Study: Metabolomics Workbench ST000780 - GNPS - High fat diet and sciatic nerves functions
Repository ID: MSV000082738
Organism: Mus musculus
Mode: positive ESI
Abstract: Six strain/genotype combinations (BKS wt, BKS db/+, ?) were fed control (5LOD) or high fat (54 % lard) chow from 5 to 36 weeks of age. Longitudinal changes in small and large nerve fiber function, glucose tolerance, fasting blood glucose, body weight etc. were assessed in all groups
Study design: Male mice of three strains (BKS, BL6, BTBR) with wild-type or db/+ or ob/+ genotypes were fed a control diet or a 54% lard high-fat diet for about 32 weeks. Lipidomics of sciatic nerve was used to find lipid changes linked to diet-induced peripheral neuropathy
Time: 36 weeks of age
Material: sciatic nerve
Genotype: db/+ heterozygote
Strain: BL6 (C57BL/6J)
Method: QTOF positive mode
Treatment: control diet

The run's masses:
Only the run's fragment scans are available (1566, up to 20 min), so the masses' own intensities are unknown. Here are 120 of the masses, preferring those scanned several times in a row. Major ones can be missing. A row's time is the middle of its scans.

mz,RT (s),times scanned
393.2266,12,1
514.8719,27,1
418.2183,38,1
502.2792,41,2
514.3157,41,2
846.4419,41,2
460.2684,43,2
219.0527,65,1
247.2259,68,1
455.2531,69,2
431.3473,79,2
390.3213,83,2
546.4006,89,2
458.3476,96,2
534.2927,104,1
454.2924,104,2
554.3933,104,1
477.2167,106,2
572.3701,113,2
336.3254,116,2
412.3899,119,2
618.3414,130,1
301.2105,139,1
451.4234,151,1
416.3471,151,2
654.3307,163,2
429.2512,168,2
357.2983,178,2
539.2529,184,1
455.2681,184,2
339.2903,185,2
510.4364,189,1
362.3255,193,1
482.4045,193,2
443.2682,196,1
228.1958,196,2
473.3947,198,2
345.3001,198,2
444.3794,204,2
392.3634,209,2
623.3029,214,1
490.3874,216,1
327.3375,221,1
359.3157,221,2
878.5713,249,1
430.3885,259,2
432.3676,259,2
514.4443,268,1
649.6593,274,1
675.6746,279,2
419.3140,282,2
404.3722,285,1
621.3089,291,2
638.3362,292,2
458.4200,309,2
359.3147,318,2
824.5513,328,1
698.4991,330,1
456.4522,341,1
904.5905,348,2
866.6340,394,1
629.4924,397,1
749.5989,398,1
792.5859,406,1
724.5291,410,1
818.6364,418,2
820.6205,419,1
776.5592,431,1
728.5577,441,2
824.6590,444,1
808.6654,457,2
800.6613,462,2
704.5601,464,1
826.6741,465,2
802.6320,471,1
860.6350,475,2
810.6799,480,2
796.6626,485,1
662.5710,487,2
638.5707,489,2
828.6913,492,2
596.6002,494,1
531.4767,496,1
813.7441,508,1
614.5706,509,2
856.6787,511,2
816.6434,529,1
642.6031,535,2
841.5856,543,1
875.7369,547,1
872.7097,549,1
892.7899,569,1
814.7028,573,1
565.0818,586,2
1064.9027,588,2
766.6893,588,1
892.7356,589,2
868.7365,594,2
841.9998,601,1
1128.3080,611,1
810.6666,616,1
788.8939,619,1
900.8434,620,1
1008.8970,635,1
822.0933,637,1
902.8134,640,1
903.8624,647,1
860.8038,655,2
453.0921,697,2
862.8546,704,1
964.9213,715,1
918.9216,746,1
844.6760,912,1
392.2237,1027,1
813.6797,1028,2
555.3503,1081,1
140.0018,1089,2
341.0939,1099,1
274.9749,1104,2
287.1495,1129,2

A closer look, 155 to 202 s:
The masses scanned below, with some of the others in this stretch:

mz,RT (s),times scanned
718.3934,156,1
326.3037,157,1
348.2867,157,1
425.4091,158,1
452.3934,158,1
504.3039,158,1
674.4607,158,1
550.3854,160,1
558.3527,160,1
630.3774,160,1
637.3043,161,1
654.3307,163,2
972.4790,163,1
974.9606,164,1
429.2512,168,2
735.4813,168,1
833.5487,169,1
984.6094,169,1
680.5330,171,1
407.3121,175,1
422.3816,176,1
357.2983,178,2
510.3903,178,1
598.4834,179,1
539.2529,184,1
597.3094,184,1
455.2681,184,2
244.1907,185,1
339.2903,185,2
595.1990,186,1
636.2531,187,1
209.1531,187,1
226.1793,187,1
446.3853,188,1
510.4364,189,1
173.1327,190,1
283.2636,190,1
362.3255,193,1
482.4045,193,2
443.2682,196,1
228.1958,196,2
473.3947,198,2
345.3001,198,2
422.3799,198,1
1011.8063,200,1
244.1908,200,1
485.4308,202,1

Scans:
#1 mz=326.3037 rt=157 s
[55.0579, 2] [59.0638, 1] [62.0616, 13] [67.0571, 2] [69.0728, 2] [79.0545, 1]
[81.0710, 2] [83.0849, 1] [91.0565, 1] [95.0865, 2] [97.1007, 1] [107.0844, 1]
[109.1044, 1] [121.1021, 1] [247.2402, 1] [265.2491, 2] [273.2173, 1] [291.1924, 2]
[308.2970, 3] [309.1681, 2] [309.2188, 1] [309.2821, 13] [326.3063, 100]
Ion formula C20H40NO2+; adduct and structure open. A better scan would help confirm this.

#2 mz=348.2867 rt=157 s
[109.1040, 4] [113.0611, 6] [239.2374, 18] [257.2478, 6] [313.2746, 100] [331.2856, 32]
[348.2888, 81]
Tentatively the lipid NAE 18:1 (C20H39NO2, [M+Na]+). This ion alone may not settle the call.
Peak formulas, by exact mass: 113.0611 = C6H9O2+; 239.2374 = C16H31O+; 257.2478 = C16H33O2+; 348.2888 = precursor

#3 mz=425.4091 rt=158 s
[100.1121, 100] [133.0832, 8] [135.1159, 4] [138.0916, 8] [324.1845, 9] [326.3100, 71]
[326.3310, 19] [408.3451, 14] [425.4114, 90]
Ion formula C26H53N2O2+; adduct and structure open.
Peak formulas, by exact mass: 100.1121 = C6H14N+; 138.0916 = C8H12NO+; 425.4114 = precursor

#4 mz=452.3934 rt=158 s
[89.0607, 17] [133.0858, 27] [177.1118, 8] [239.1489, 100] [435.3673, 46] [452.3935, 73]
Ion C24H54NO6+, likely [M+NH4]+ of C24H50O6; structure open. Class: Organooxygen compounds.
Candidates for C24H50O6 [M+NH4]+, with the chance of each: CCCCCCCCCCCCCCOCCOCCOCCOCCOCCO, p=43%; CCCCCCCCCCCCC(C)OCCOCCOCCOCCOCCO (in silico), p=5%; none of these, p=52%
Peak formulas, by exact mass: 239.1489 = C10H23O6+; 435.3673 = C24H51O6+; 452.3935 = precursor

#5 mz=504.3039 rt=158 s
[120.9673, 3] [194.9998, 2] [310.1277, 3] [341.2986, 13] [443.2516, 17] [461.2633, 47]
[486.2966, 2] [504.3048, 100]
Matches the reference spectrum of LPE 18:0: C23H48NO7P, ion [M+Na]+.
Peak formulas, by exact mass: 443.2516 = C21H41NaO6P+; 461.2633 = C21H43NaO7P+; 504.3048 = precursor

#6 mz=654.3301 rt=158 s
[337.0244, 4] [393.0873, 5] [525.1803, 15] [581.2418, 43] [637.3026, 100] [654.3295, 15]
[M+NH4]+ of C33H50O8P2; best candidate, uncertain: CC(C)(C)c1ccc(OP2(=O)OCC3(CO2)COP(=O)(Oc2ccc(C(C)(C)C)cc2C(C)(C)C)OC3)c(C(C)(C)C)c1.
Candidates for C33H50O8P2 [M+NH4]+, with the chance of each: CC(C)(C)c1ccc(OP2(=O)OCC3(CO2)COP(=O)(Oc2ccc(C(C)(C)C)cc2C(C)(C)C)OC3)c(C(C)(C)C)c1, p=63%; none of these, p=37%
Peak formulas, by exact mass: 393.0873 = C15H23O8P2+; 525.1803 = C25H35O8P2+; 581.2418 = C29H43O8P2+; 637.3026 = C33H51O8P2+; 654.3295 = precursor

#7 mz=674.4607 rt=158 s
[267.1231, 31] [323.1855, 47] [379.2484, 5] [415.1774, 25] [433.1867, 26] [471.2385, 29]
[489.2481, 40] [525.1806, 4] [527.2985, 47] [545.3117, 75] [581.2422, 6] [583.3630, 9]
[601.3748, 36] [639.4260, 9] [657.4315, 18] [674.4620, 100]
Likely CC(C)(C)c1cc(CCC(=O)OCC(CO)(CO)COC(=O)CCc2cc(C(C)(C)C)c(O)c(C(C)(C)C)c2)cc(C(C)(C)C)c1O (C39H60O8, [M+NH4]+).
Candidates for C39H60O8 [M+NH4]+, with the chance of each: CC(C)(C)c1cc(CCC(=O)OCC(CO)(CO)COC(=O)CCc2cc(C(C)(C)C)c(O)c(C(C)(C)C)c2)cc(C(C)(C)C)c1O, p=71%; none of these, p=29%
Peak formulas, by exact mass: 267.1231 = C14H19O5+; 323.1855 = C18H27O5+; 379.2484 = C22H35O5+; 433.1867 = C23H29O8+; 489.2481 = C27H37O8+; 545.3117 = C31H45O8+; 601.3748 = C35H53O8+; 639.4260 = C39H59O7+; 674.4620 = precursor

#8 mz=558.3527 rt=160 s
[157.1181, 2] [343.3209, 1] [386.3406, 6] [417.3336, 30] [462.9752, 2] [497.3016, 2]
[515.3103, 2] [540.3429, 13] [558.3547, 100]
Ion formula probably C29H53NO7P+. A better scan would help confirm this.

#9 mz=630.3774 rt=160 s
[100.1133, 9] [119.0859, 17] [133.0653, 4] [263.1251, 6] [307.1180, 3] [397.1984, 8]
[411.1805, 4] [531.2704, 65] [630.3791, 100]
Fragments with one fitting formula: 119.0859 C9H11+, 100.1133 C6H14N+.

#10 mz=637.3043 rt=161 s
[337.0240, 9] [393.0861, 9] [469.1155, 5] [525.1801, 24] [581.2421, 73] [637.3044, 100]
Comes out with scan 6, and the two masses fit one molecule, C33H50O8P2, as [M+NH4]+ there and [M+H]+ here. That would make the ion C33H51O8P2+.
Peak formulas, by exact mass: 337.0240 = C11H15O8P2+; 393.0861 = C15H23O8P2+; 469.1155 = C21H27O8P2+; 525.1801 = C25H35O8P2+; 581.2421 = C29H43O8P2+; 637.3044 = precursor

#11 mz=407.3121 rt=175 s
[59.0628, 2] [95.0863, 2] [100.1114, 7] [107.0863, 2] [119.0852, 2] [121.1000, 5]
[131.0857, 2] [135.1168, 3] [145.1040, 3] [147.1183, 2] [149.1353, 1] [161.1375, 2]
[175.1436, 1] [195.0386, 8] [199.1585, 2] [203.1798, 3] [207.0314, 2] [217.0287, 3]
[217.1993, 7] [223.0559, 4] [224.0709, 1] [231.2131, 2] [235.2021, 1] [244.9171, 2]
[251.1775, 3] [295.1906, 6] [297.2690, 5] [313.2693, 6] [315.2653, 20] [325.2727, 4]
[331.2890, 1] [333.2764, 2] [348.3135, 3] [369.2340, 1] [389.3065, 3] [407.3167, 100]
Fragments with one fitting formula: 135.1168 C10H15+, 131.0857 C10H11+, 119.0852 C9H11+, 107.0863 C8H11+, 100.1114 C6H14N+, 95.0863 C7H11+.

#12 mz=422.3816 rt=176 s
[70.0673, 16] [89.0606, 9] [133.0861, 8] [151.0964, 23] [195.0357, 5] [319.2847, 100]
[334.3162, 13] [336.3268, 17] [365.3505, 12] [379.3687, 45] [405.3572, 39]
Ion C23H52NO5+, likely [M+NH4]+ of C23H48O5; structure open.
Peak formulas, by exact mass: 151.0964 = C6H15O4+; 319.2847 = C18H39O4+; 336.3268 = C22H42NO+; 405.3572 = C23H49O5+

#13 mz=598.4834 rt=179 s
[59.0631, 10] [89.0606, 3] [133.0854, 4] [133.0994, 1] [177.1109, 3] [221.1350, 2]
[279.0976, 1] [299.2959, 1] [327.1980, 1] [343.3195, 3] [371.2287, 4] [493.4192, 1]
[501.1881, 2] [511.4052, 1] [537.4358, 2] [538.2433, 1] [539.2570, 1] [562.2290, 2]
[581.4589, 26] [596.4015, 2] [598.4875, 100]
Ion formula probably C31H68NO9+. A better scan would help confirm this.

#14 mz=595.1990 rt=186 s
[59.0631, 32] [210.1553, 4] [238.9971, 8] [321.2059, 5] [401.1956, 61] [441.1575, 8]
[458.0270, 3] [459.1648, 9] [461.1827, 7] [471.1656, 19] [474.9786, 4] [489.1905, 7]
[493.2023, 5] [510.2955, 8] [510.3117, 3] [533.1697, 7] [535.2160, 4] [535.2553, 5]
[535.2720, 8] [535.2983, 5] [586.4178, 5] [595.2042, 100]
Ion formula probably C26H36NaO14+.
Peak formulas, by exact mass: 461.1827 = C24H29O9+; 493.2023 = C23H34NaO10+; 595.2042 = precursor

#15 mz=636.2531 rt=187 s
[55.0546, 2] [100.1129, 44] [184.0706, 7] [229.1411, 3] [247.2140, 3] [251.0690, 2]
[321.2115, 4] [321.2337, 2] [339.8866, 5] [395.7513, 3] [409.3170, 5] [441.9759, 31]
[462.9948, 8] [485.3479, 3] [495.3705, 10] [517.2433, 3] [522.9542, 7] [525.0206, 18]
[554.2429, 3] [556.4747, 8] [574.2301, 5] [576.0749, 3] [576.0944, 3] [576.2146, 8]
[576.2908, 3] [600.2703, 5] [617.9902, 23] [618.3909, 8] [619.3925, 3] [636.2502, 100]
Fragments with one fitting formula: 100.1129 C6H14N+, 55.0546 C4H7+.

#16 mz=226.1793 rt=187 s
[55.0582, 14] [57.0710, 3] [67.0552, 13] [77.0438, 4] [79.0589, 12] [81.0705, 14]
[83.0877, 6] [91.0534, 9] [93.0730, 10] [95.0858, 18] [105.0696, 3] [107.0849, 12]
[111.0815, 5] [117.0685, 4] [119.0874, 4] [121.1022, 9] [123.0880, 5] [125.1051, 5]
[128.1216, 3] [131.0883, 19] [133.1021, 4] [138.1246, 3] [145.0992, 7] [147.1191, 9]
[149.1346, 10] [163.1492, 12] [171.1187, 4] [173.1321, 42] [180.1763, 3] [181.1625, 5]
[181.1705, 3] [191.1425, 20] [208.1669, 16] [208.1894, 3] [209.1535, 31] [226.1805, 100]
Ion formula C13H24NO2+; adduct and structure open.
Peak formulas, by exact mass: 57.0710 = C4H9+; 67.0552 = C5H7+; 81.0705 = C6H9+; 91.0534 = C7H7+; 95.0858 = C7H11+; 105.0696 = C8H9+; 107.0849 = C8H11+; 111.0815 = C7H11O+; 121.1022 = C9H13+; 133.1021 = C10H13+; 163.1492 = C12H19+; 173.1321 = C13H17+; 180.1763 = C12H22N+; 191.1425 = C13H19O+; 209.1535 = C13H21O2+; 226.1805 = precursor

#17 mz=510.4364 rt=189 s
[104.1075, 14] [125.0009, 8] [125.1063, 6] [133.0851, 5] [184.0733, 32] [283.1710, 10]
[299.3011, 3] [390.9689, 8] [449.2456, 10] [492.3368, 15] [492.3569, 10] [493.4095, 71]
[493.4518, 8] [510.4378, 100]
Precursor loses NH3 to 493.4095. Fragments with one fitting formula: 104.1075 C5H14NO+. Possible markers: 104.1075 (choline).

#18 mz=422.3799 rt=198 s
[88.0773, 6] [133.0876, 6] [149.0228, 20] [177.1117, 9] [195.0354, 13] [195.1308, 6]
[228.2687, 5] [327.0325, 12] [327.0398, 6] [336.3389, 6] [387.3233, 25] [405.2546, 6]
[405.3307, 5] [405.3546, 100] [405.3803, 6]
Precursor loses NH3 to 405.3546. Tentative formulas, best first: C30H48N+, score 0.11.

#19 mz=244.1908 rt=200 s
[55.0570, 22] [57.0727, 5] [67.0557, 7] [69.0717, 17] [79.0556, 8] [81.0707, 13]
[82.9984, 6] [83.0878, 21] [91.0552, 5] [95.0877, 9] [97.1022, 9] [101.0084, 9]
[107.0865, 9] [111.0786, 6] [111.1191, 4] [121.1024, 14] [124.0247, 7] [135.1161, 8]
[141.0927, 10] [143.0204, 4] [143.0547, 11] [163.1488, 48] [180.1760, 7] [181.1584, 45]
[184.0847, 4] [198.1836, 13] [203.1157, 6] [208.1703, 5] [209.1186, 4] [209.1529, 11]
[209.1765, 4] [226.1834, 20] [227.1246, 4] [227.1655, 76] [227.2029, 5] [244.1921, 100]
Ion formula C13H26NO3+; adduct and structure open.
Peak formulas, by exact mass: 81.0707 = C6H9+; 91.0552 = C7H7+; 97.1022 = C7H13+; 107.0865 = C8H11+; 121.1024 = C9H13+; 135.1161 = C10H15+; 163.1488 = C12H19+; 180.1760 = C12H22N+; 181.1584 = C12H21O+; 208.1703 = C13H22NO+; 209.1529 = C13H21O2+; 227.1655 = C13H23O3+; 244.1921 = precursor

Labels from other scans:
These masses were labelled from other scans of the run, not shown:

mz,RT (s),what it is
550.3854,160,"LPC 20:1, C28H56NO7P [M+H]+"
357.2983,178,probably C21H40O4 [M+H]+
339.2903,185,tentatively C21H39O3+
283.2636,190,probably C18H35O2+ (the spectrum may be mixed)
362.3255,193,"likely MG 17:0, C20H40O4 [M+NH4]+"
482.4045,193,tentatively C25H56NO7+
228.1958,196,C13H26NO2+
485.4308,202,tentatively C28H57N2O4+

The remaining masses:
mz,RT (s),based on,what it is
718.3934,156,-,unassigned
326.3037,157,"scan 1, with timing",probably [M+H]+ of the molecule that gives 348.2867 (tentatively NAE 18:1)
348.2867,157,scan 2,"tentatively NAE 18:1, C20H39NO2 [M+Na]+"
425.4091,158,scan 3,C26H53N2O2+
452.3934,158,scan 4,probably C24H50O6 [M+NH4]+
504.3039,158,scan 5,"putatively LPE 18:0, C23H48NO7P [M+Na]+"
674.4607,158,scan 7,"likely CC(C)(C)c1cc(CCC(=O)OCC(CO)(CO)COC(=O)CCc2cc(C(C)(C)C)c(O)c(C(C)(C)C)c2)cc(C(C)(C)C)c1O, C39H60O8 [M+NH4]+, usually a lab contaminant"
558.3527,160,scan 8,tentatively C29H53NO7P+
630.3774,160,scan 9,unassigned
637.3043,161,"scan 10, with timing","probably [M+H]+ of the molecule that gives 654.3307 (C33H50O8P2), usually a lab contaminant"
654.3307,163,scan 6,"tentatively CC(C)(C)c1ccc(OP2(=O)OCC3(CO2)COP(=O)(Oc2ccc(C(C)(C)C)cc2C(C)(C)C)OC3)c(C(C)(C)C)c1, C33H50O8P2 [M+NH4]+, usually a lab contaminant"
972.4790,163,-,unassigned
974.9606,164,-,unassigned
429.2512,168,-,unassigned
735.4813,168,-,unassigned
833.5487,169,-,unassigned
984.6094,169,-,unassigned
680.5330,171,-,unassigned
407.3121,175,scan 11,unassigned
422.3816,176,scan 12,probably C23H48O5 [M+NH4]+
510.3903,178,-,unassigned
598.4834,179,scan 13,tentatively C31H68NO9+
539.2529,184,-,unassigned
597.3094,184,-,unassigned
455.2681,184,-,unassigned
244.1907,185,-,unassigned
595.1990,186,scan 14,tentatively C26H36NaO14+
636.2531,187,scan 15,unassigned
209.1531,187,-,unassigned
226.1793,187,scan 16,C13H24NO2+
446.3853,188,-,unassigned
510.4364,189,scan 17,unassigned
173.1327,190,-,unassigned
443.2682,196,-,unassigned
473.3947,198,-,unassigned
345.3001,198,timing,probably [M+H]+ of the molecule that gives 362.3255 (likely MG 17:0)
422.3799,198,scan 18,unassigned
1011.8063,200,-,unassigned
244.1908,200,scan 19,C13H26NO3+

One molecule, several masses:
- At 157 s, 2 masses probably come from one molecule, tentatively NAE 18:1 (C20H39NO2): 348.2867 [M+Na]+ and 326.3037 [M+H]+.
- At 163 s, 2 masses probably come from one molecule, tentatively CC(C)(C)c1ccc(OP2(=O)OCC3(CO2)COP(=O)(Oc2ccc(C(C)(C)C)cc2C(C)(C)C)OC3)c(C(C)(C)C)c1 (C33H50O8P2), usually a lab contaminant: 654.3307 [M+NH4]+ and 637.3043 [M+H]+.
- At 193 s, 2 masses probably come from one molecule, likely MG 17:0 (C20H40O4): 362.3255 [M+NH4]+ and 345.3001 [M+H]+.